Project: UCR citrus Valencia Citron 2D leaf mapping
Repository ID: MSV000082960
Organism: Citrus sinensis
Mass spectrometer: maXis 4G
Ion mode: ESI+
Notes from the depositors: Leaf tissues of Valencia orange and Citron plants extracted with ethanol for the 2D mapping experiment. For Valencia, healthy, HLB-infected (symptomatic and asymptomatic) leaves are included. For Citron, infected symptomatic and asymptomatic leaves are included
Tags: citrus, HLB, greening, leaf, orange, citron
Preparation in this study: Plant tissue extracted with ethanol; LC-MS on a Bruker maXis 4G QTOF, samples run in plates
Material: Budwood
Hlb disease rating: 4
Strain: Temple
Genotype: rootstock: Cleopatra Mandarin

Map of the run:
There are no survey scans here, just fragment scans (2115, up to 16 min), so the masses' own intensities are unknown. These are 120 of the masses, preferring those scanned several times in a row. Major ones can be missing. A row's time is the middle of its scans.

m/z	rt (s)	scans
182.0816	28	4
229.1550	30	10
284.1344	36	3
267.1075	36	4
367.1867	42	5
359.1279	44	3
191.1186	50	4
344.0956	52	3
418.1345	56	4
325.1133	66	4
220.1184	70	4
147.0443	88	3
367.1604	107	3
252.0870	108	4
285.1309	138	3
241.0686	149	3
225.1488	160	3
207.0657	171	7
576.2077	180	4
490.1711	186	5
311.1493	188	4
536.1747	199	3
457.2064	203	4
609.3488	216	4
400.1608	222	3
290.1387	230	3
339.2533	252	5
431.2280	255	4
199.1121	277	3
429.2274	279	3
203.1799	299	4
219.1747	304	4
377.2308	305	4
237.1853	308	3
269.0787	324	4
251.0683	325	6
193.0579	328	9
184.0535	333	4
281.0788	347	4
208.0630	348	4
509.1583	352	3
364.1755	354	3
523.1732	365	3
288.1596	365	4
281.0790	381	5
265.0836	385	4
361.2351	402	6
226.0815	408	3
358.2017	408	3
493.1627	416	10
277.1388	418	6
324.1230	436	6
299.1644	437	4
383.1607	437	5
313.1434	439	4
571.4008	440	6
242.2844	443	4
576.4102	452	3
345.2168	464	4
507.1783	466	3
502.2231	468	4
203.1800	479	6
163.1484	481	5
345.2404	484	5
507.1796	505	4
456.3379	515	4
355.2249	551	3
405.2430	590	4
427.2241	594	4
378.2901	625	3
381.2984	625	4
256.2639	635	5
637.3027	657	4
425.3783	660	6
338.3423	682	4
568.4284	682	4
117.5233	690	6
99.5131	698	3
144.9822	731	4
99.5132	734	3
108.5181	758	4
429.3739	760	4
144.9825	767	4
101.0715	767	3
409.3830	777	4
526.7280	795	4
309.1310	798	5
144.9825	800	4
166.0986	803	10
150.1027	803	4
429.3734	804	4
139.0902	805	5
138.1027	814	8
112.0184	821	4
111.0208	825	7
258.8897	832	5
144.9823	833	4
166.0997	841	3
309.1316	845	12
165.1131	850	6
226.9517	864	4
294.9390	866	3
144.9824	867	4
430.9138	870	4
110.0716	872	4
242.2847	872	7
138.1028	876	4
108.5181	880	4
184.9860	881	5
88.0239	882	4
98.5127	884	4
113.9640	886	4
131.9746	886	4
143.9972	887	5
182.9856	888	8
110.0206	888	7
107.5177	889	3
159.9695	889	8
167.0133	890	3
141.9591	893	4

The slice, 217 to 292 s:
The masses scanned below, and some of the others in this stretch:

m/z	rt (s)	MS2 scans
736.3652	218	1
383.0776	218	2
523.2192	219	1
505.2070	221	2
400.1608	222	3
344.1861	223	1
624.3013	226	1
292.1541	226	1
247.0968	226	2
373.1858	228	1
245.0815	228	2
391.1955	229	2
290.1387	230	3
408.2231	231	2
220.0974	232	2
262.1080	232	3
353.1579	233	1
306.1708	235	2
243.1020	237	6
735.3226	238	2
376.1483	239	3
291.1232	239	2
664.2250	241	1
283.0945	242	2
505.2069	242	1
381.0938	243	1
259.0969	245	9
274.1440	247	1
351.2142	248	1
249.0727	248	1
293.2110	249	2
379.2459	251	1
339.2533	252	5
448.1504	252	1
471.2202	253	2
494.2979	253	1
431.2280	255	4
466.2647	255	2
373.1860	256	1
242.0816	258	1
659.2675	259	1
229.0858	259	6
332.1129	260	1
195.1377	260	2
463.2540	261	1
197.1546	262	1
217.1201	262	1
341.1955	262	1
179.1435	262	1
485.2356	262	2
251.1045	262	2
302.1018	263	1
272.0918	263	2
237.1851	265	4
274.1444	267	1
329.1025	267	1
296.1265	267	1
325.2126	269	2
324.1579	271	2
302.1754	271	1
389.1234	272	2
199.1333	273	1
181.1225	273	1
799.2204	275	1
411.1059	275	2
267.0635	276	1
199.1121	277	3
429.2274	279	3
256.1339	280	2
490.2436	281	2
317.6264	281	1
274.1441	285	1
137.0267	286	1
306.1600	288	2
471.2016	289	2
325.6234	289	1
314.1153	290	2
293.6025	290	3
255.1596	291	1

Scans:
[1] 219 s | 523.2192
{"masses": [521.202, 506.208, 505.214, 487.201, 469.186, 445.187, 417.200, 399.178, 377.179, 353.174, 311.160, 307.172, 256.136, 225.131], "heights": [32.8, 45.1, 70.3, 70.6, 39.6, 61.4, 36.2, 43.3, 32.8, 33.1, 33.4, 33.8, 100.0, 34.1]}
No confident match or formula.

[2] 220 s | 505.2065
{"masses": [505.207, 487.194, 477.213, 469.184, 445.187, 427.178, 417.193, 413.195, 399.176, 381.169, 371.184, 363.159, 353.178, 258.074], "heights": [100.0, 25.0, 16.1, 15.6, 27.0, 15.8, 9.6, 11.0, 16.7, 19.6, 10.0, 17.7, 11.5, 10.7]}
Precursor loses CO to 477.213, C2H4O2 to 445.187.

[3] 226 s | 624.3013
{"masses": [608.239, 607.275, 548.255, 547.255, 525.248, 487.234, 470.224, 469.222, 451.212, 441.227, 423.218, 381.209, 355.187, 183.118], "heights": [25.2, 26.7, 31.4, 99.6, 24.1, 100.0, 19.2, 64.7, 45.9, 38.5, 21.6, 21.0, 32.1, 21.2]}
Ion C31H46NO12+, likely [M+NH4]+ of C31H42O12; structure open. Confidence 0.96.
Peaks:
  183.118: C14H15+
  381.209: C24H29O4+
  441.227: C26H33O6+ (C5H13NO6 lost)
  487.234: C27H35O8+ (C4H11NO4 lost)
  525.248: C30H37O8+
  547.255: C29H39O10+ (C2H7NO2 lost)
  607.275: C31H43O12+ (NH3 lost)

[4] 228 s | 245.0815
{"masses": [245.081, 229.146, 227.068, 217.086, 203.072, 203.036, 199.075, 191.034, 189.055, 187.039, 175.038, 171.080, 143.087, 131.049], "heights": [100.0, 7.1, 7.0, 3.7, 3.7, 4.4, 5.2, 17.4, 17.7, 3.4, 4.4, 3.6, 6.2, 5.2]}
The ion is C14H13O4+. Confidence 0.99.
Ranked candidates for C14H12O4 [M+H]+:
  C=C(C)C1OC1c1c(O)ccc2ccc(=O)oc12 9%
  5-hydroxy-2,2-dimethylpyrano[3,2-g]chromen-6-one, CC1(C)C=Cc2c(cc3occc(=O)c3c2O)O1 8%
  C=C(C)C1Cc2c(cc3oc(=O)ccc3c2O)O1 7%
  Apiumetin, C=C(C)C1Cc2cc3ccc(=O)oc3c(O)c2O1 7%
  C=C(C)C1Cc2c(c(O)cc3ccc(=O)oc23)O1 5%
  not listed 64%
Peaks:
  131.049: C9H7O+ (C5H6O3 lost)
  171.080: C12H11O+ (C2H2O3 lost)
  187.039: C11H7O3+ (C3H6O lost)
  189.055: C11H9O3+ (C3H4O lost)
  191.034: C10H7O4+ (C4H6 lost)
  199.075: C13H11O2+ (CH2O2 lost)
  217.086: C13H13O3+ (CO lost)
  245.081: C14H13O4+ precursor

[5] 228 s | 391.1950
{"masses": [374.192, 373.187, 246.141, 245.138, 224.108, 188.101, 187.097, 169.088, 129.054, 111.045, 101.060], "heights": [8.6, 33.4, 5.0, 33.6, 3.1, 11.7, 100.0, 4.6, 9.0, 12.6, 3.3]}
Ion C18H31O9+, likely [M+H]+ of C18H30O9; structure open. Confidence 0.95.
Ranked candidates for C18H30O9 [M+H]+:
  CC(COC(=O)CCCCC(=O)O)OCC(C)OC(=O)CCCCC(=O)O 17%
  O=C(O)CCCCC(=O)OCCCOCCCOC(=O)CCCCC(=O)O (in silico) 6%
  CC(COCC(C)OC(=O)CCCCC(=O)O)OC(=O)CCCCC(=O)O (in silico) 3%
  not listed 74%
Peaks:
  111.045: C6H7O2+
  187.097: C9H15O4+
  245.138: C12H21O5+ (C6H10O4 lost)
  373.187: C18H29O8+ (H2O lost)

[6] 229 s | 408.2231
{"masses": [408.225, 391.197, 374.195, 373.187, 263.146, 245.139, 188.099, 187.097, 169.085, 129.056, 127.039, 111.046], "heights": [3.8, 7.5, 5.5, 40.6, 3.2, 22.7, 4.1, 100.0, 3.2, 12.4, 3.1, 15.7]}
Appears at about the same time as scan 5, and together they fit one molecule, C18H30O9, as [M+H]+ there and [M+NH4]+ here. So this ion is probably C18H34NO9+.
Peaks:
  187.097: C9H15O4+
  245.139: C12H21O5+ (C6H13NO4 lost)
  373.187: C18H29O8+ (H2O + NH3 lost)
  391.197: C18H31O9+ (NH3 lost)
  408.225: C18H34NO9+ precursor

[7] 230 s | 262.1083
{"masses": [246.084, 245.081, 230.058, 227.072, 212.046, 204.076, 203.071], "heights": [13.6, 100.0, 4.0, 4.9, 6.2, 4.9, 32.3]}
The ion is C14H16NO4+. Confidence 1.00.
Peaks:
  203.071: C12H11O3+ (C2H5NO lost)
  245.081: C14H13O4+ (NH3 lost)

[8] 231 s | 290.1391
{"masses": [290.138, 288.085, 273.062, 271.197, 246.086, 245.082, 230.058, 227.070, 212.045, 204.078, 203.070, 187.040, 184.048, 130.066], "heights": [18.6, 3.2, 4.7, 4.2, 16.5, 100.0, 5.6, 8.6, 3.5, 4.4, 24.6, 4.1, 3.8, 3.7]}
The ion is C16H20NO4+. Confidence 0.93.
Peaks:
  187.040: C11H7O3+ (C5H13NO lost)
  203.070: C12H11O3+ (C4H9NO lost)
  227.070: C14H11O3+
  245.082: C14H13O4+ (C2H7N lost)
  290.138: C16H20NO4+ precursor

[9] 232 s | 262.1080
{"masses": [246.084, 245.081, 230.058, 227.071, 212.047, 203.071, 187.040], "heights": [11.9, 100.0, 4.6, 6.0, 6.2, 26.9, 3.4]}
The ion is C14H16NO4+. Confidence 1.00.
Peaks:
  203.071: C12H11O3+ (C2H5NO lost)
  227.071: C14H11O3+ (H2O + NH3 lost)
  245.081: C14H13O4+ (NH3 lost)

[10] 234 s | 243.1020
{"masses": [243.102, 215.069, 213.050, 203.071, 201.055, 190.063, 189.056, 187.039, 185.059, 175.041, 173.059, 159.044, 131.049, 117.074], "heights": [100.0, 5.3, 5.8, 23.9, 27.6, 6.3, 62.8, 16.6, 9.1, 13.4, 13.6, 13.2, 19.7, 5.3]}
The ion is C15H15O3+. Confidence 1.00. Likely class: Coumarins and derivatives.
Peaks:
  131.049: C9H7O+ (C6H8O2 lost)
  159.044: C10H7O2+ (C5H8O lost)
  185.059: C12H9O2+ (C3H6O lost)
  187.039: C11H7O3+ (C4H8 lost)
  189.056: C11H9O3+ (C4H6 lost)
  190.063: C11H10O3+•
  201.055: C12H9O3+ (C3H6 lost)
  203.071: C12H11O3+ (C3H4 lost)
  243.102: C15H15O3+ precursor

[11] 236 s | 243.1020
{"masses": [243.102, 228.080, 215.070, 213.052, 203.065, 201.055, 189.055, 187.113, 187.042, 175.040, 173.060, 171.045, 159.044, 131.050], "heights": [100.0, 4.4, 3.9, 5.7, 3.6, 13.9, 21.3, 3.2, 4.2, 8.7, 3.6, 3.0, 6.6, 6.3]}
The ion is C15H15O3+. Confidence 1.00. Likely class: Coumarins and derivatives.
Peaks:
  131.050: C9H7O+ (C6H8O2 lost)
  159.044: C10H7O2+ (C5H8O lost)
  171.045: C11H7O2+ (C4H8O lost)
  173.060: C11H9O2+ (C4H6O lost)
  175.040: C10H7O3+ (C5H8 lost)
  187.113: C13H15O+ (C2O2 lost)
  189.055: C11H9O3+ (C4H6 lost)
  201.055: C12H9O3+ (C3H6 lost)
  215.070: C13H11O3+ (C2H4 lost)
  228.080: C14H12O3+•
  243.102: C15H15O3+ precursor

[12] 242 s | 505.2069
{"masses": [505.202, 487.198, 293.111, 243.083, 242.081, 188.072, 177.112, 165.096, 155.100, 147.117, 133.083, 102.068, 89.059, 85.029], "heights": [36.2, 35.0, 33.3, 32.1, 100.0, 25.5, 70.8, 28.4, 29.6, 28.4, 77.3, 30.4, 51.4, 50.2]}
Precursor loses H2O to 487.198. Low-mass fragments fit 147.117 C11H15+, 85.029 C4H5O2+.

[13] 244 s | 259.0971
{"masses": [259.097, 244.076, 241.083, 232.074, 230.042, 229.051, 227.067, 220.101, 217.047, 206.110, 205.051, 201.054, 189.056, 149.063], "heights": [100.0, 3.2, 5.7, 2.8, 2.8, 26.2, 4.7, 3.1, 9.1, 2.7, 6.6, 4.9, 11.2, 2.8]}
The ion is C15H15O4+. Confidence 1.00.
Ranked candidates for C15H14O4 [M+H]+:
  5-Methoxyseselin, COc1cc2c(c3oc(=O)ccc13)C=CC(C)(C)O2 24%
  4-methoxy-8,8-dimethylpyrano[2,3-f]chromen-2-one, COc1cc(=O)oc2c3c(ccc12)OC(C)(C)C=C3 12%
  Alloxanthoxyletin, COc1cc2oc(=O)ccc2c2c1C=CC(C)(C)O2 5%
  Xanthoxyletin, COc1c2c(cc3oc(=O)ccc13)OC(C)(C)C=C2 3%
  not listed 56%
Peaks:
  189.056: C11H9O3+ (C4H6O lost)
  201.054: C12H9O3+ (C3H6O lost)
  205.051: C11H9O4+ (C4H6 lost)
  229.051: C13H9O4+ (C2H6 lost)
  232.074: C13H12O4+•
  259.097: C15H15O4+ precursor

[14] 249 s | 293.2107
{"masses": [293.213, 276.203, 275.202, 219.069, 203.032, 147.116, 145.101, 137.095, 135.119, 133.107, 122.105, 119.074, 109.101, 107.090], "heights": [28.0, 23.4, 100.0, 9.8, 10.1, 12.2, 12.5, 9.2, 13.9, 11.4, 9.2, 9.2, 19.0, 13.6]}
The ion is C18H29O3+. A better scan would help confirm this. Confidence 0.97.
Peaks:
  109.101: C8H13+ (C10H16O3 lost)
  145.101: C11H13+ (C7H16O3 lost)
  275.202: C18H27O2+ (H2O lost)
  293.213: C18H29O3+ precursor

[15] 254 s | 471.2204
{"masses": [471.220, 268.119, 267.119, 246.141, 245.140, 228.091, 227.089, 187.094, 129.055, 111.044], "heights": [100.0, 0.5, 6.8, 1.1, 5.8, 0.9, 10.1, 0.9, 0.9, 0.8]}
Ion C21H36NaO10+, likely [M+Na]+ of C21H36O10; structure open. Confidence 0.96.
Peaks:
  111.044: C6H7O2+
  129.055: C6H9O3+
  187.094: C7H16NaO4+
  227.089: C9H16NaO5+
  245.140: C12H21O5+
  471.220: C21H36NaO10+ precursor

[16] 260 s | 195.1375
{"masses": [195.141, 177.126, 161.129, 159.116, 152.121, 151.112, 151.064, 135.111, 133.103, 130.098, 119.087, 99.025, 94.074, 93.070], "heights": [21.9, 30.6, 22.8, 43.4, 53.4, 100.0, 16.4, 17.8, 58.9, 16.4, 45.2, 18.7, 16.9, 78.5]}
The ion is C12H19O2+. A better scan would help confirm this.

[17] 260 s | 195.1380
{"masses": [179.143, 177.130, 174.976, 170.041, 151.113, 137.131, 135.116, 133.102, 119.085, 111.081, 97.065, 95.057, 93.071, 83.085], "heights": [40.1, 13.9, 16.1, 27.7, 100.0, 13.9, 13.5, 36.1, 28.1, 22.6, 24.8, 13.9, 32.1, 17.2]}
The ion is C12H19O2+. Confidence 0.99.
Ranked candidates:
  C=C(C)C1CC=C(C)C(OC(C)=O)C1 as [M+H]+ 32%
  6-methyl-6-prop-2-enyl-1,4-dioxaspiro[4.5]dec-7-ene, C=CCC1(C)C=CCCC12OCCO2 as [M+H]+ 8%
  CC1(C)C2CCC3(OCCO3)C1C(O)C2 as [M+H-H2O]+ 7%
  not listed 53%
Peaks:
  93.071: C7H9+ (C5H10O2 lost)
  97.065: C6H9O+ (C6H10O lost)
  111.081: C7H11O+ (C5H8O lost)
  119.085: C9H11+ (C3H8O2 lost)
  133.102: C10H13+ (C2H6O2 lost)
  151.113: C10H15O+ (C2H4O lost)

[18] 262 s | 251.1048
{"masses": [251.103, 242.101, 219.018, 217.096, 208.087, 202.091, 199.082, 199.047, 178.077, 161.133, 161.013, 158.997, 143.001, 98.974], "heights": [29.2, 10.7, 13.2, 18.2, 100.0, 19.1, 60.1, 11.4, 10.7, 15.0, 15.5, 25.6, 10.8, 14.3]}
No confident match or formula.

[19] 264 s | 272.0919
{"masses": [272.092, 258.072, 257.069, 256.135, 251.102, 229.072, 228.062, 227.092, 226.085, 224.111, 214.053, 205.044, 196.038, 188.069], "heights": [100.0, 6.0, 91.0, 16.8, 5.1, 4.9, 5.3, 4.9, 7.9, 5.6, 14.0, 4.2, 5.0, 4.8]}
Tentative composition C15H14NO4+. Confidence 0.60.
Peaks:
  257.069: C14H11NO4+•
  272.092: C15H14NO4+ precursor

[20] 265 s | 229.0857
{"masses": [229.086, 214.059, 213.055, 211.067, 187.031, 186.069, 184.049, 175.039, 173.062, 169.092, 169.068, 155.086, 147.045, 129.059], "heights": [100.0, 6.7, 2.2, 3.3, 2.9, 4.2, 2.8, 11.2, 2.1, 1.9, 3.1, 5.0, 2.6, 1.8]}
Tentative composition C14H13O3+.

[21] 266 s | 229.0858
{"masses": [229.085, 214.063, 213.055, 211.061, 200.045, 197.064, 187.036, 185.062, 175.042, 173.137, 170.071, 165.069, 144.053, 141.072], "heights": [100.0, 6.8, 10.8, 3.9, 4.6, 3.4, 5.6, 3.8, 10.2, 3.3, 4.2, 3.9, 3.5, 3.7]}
Tentative composition C14H13O3+.

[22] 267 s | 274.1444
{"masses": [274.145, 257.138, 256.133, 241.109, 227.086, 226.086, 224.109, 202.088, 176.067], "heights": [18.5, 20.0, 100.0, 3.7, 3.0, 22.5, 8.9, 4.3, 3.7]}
The ion is C16H20NO3+. A better scan would help confirm this.

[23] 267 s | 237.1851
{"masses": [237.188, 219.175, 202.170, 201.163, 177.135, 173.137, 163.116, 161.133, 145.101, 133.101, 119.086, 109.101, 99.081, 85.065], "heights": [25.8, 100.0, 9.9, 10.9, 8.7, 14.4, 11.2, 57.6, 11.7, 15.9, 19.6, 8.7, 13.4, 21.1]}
The ion is C15H25O2+. Confidence 1.00.
Peaks:
  85.065: C5H9O+ (C10H16O lost)
  99.081: C6H11O+ (C9H14O lost)
  109.101: C8H13+ (C7H12O2 lost)
  119.086: C9H11+ (C6H14O2 lost)
  133.101: C10H13+ (C5H12O2 lost)
  161.133: C12H17+ (C3H8O2 lost)
  201.163: C15H21+ (2 H2O lost)
  219.175: C15H23O+ (H2O lost)
  237.188: C15H25O2+ precursor

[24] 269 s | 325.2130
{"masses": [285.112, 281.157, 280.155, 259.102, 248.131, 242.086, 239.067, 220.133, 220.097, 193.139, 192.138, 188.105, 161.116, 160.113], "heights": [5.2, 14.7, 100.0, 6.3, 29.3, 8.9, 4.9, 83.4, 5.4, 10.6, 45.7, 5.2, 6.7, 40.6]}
Precursor loses C2H7N to 280.155. Low-mass fragments fit 160.113 C11H14N+. Tentative formulas, best first: C17H29N2O4+, score 0.44.

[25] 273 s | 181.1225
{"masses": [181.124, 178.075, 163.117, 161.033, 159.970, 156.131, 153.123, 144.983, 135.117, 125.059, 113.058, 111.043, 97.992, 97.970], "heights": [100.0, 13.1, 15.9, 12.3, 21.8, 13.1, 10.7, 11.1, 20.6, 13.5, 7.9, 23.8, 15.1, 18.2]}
Ion C11H17O2+, likely [M+H]+ of C11H16O2; structure open.

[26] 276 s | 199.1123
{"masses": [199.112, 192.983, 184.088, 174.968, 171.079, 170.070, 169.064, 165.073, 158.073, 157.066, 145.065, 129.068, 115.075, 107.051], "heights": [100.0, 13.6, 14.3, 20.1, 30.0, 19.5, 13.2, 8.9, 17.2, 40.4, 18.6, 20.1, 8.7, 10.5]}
The ion is C14H15O+. A better scan would help confirm this.

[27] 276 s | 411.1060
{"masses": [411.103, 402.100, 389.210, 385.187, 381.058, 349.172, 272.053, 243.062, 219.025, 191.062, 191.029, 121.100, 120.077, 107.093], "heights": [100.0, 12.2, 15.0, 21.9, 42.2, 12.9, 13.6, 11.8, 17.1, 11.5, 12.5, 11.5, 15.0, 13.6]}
No annotation.

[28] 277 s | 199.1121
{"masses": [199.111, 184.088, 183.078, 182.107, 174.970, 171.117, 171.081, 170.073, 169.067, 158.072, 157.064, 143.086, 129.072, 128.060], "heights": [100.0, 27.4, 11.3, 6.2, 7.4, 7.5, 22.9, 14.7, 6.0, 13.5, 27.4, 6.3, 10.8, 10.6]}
The ion is C14H15O+. A better scan would help confirm this.

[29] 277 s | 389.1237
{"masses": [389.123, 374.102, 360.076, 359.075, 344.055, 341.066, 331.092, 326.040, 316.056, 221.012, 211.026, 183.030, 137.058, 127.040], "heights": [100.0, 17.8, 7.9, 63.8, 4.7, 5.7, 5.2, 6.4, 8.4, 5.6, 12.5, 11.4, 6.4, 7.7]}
Ion C20H21O8+, likely [M+H]+ of C20H20O8; structure open.

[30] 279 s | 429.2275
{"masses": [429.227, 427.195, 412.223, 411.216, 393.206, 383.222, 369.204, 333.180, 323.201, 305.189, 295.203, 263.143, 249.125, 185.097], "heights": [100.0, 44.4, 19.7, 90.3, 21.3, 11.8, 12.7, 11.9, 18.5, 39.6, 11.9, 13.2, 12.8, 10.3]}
Tentative composition C25H33O6+. A better scan would help confirm this.

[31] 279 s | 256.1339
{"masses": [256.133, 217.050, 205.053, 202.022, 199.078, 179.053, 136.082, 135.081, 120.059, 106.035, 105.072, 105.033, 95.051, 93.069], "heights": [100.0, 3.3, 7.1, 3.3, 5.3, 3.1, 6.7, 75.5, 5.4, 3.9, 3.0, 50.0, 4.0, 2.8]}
The ion is C16H18NO2+. A better scan would help confirm this. Confidence 0.95.
Peaks:
  105.033: C7H5O+ (C9H13NO lost)
  135.081: C9H11O+ (C7H7NO lost)
  256.133: C16H18NO2+ precursor

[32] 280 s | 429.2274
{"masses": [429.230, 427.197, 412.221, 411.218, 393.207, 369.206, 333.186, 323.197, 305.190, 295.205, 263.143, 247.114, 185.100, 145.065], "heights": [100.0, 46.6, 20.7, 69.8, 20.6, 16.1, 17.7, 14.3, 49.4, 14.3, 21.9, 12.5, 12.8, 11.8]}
Tentative composition C25H33O6+. A better scan would help confirm this. Confidence 0.81.
Peaks:
  145.065: C10H9O+
  263.143: C19H19O+ (C6H14O5 lost)
  305.190: C22H25O+ (C3H8O5 lost)
  333.186: C23H25O2+
  369.206: C23H29O4+ (C2H4O2 lost)
  393.207: C25H29O4+ (2 H2O lost)
  411.218: C25H31O5+ (H2O lost)
  429.230: C25H33O6+ precursor

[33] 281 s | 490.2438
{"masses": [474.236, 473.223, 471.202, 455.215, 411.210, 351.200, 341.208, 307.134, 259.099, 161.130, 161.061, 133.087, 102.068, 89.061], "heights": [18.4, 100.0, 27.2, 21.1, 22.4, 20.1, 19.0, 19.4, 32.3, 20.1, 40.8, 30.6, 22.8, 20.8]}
Tentative composition C26H36NO8+.

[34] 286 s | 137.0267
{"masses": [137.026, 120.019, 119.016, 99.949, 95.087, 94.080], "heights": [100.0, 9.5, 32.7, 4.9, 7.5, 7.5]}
Ion C4H9O3S+, likely [M+H]+ of C4H8O3S; structure open. Confidence 0.92.
Peaks:
  119.016: C4H7O2S+ (H2O lost)
  137.026: C4H9O3S+ precursor

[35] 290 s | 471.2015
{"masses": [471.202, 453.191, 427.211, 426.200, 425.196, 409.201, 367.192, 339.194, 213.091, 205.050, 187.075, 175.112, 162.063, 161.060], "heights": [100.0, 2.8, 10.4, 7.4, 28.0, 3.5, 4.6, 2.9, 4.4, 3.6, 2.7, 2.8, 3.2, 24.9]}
The ion is C26H31O8+. Confidence 1.00.
Peaks:
  161.060: C10H9O2+
  175.112: C12H15O+
  187.075: C12H11O2+
  205.050: C11H9O4+
  213.091: C14H13O2+
  367.192: C23H27O4+ (C3H4O4 lost)
  409.201: C25H29O5+ (CH2O3 lost)
  425.196: C25H29O6+ (CH2O2 lost)
  427.211: C25H31O6+ (CO2 lost)
  453.191: C26H29O7+ (H2O lost)
  471.202: C26H31O8+ precursor

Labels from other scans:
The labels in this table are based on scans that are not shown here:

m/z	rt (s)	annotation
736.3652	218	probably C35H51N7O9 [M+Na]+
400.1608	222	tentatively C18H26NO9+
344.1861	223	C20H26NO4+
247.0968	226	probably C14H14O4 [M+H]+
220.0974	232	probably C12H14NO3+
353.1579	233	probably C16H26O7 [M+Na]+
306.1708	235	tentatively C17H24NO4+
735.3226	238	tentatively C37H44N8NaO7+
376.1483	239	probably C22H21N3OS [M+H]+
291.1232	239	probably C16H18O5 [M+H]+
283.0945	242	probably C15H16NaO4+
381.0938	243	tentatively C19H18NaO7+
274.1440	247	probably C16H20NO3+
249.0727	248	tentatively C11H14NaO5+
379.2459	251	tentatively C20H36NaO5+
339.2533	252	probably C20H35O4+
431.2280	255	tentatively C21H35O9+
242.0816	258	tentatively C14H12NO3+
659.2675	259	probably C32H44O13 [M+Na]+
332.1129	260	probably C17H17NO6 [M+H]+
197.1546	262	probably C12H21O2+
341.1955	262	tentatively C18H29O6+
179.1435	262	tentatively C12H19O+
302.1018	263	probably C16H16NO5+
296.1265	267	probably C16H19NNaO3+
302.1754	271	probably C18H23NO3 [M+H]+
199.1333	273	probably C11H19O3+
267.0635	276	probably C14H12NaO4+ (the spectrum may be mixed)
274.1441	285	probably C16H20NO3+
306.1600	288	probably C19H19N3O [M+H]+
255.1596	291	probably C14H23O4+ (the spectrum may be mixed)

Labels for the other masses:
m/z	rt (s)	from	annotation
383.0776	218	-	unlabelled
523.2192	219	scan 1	unlabelled
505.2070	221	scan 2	unlabelled
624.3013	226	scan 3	probably C31H42O12 [M+NH4]+
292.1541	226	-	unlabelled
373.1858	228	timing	probably [M+H-H2O]+ of the molecule that gives 391.1955 (C18H30O9)
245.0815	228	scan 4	C14H13O4+
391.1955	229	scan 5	probably C18H30O9 [M+H]+
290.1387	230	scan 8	C16H20NO4+
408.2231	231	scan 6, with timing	probably [M+NH4]+ of the molecule that gives 391.1955 (C18H30O9)
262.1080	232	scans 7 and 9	C14H16NO4+
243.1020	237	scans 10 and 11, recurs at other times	C15H15O3+ (perhaps background, or a peak's tail)
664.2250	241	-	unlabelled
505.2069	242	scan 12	unlabelled
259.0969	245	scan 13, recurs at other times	C15H15O4+ (perhaps background, or a peak's tail)
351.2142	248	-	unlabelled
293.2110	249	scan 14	probably C18H29O3+
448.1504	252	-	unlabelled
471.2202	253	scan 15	probably C21H36O10 [M+Na]+
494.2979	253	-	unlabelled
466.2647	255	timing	probably [M+NH4]+ of the molecule that gives 471.2202 (C21H36O10)
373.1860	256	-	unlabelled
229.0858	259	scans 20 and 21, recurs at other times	tentatively C14H13O3+ (perhaps background, or a peak's tail)
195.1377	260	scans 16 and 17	probably C12H19O2+
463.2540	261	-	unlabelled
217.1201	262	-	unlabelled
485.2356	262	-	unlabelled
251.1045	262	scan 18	unlabelled
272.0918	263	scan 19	tentatively C15H14NO4+
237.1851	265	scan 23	C15H25O2+
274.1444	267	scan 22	probably C16H20NO3+
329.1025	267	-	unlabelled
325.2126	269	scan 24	unlabelled
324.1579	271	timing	probably [M+Na]+ of the molecule that gives 302.1754 (C18H23NO3)
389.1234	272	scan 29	probably C20H20O8 [M+H]+
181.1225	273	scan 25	probably C11H16O2 [M+H]+
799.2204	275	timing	probably [2M+Na]+ of the molecule that gives 389.1234 (C20H20O8)
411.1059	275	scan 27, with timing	probably [M+Na]+ of the molecule that gives 389.1234 (C20H20O8)
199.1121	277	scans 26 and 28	probably C14H15O+
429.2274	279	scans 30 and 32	tentatively C25H33O6+
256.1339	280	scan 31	probably C16H18NO2+
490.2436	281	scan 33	tentatively C26H36NO8+
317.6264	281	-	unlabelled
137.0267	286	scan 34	probably C4H8O3S [M+H]+
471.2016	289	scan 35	C26H31O8+
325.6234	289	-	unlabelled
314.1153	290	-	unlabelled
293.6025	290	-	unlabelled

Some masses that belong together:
- At 229 s, 3 masses probably come from one molecule, C18H30O9: 391.1955 [M+H]+, 408.2231 [M+NH4]+ and 373.1858 [M+H-H2O]+.
- At 253 s, 2 masses probably come from one molecule, C21H36O10: 471.2202 [M+Na]+ and 466.2647 [M+NH4]+.
- At 271 s, 2 masses probably come from one molecule, C18H23NO3: 302.1754 [M+H]+ and 324.1579 [M+Na]+.
- At 272 s, 3 masses probably come from one molecule, C20H20O8: 389.1234 [M+H]+, 411.1059 [M+Na]+ and 799.2204 [2M+Na]+.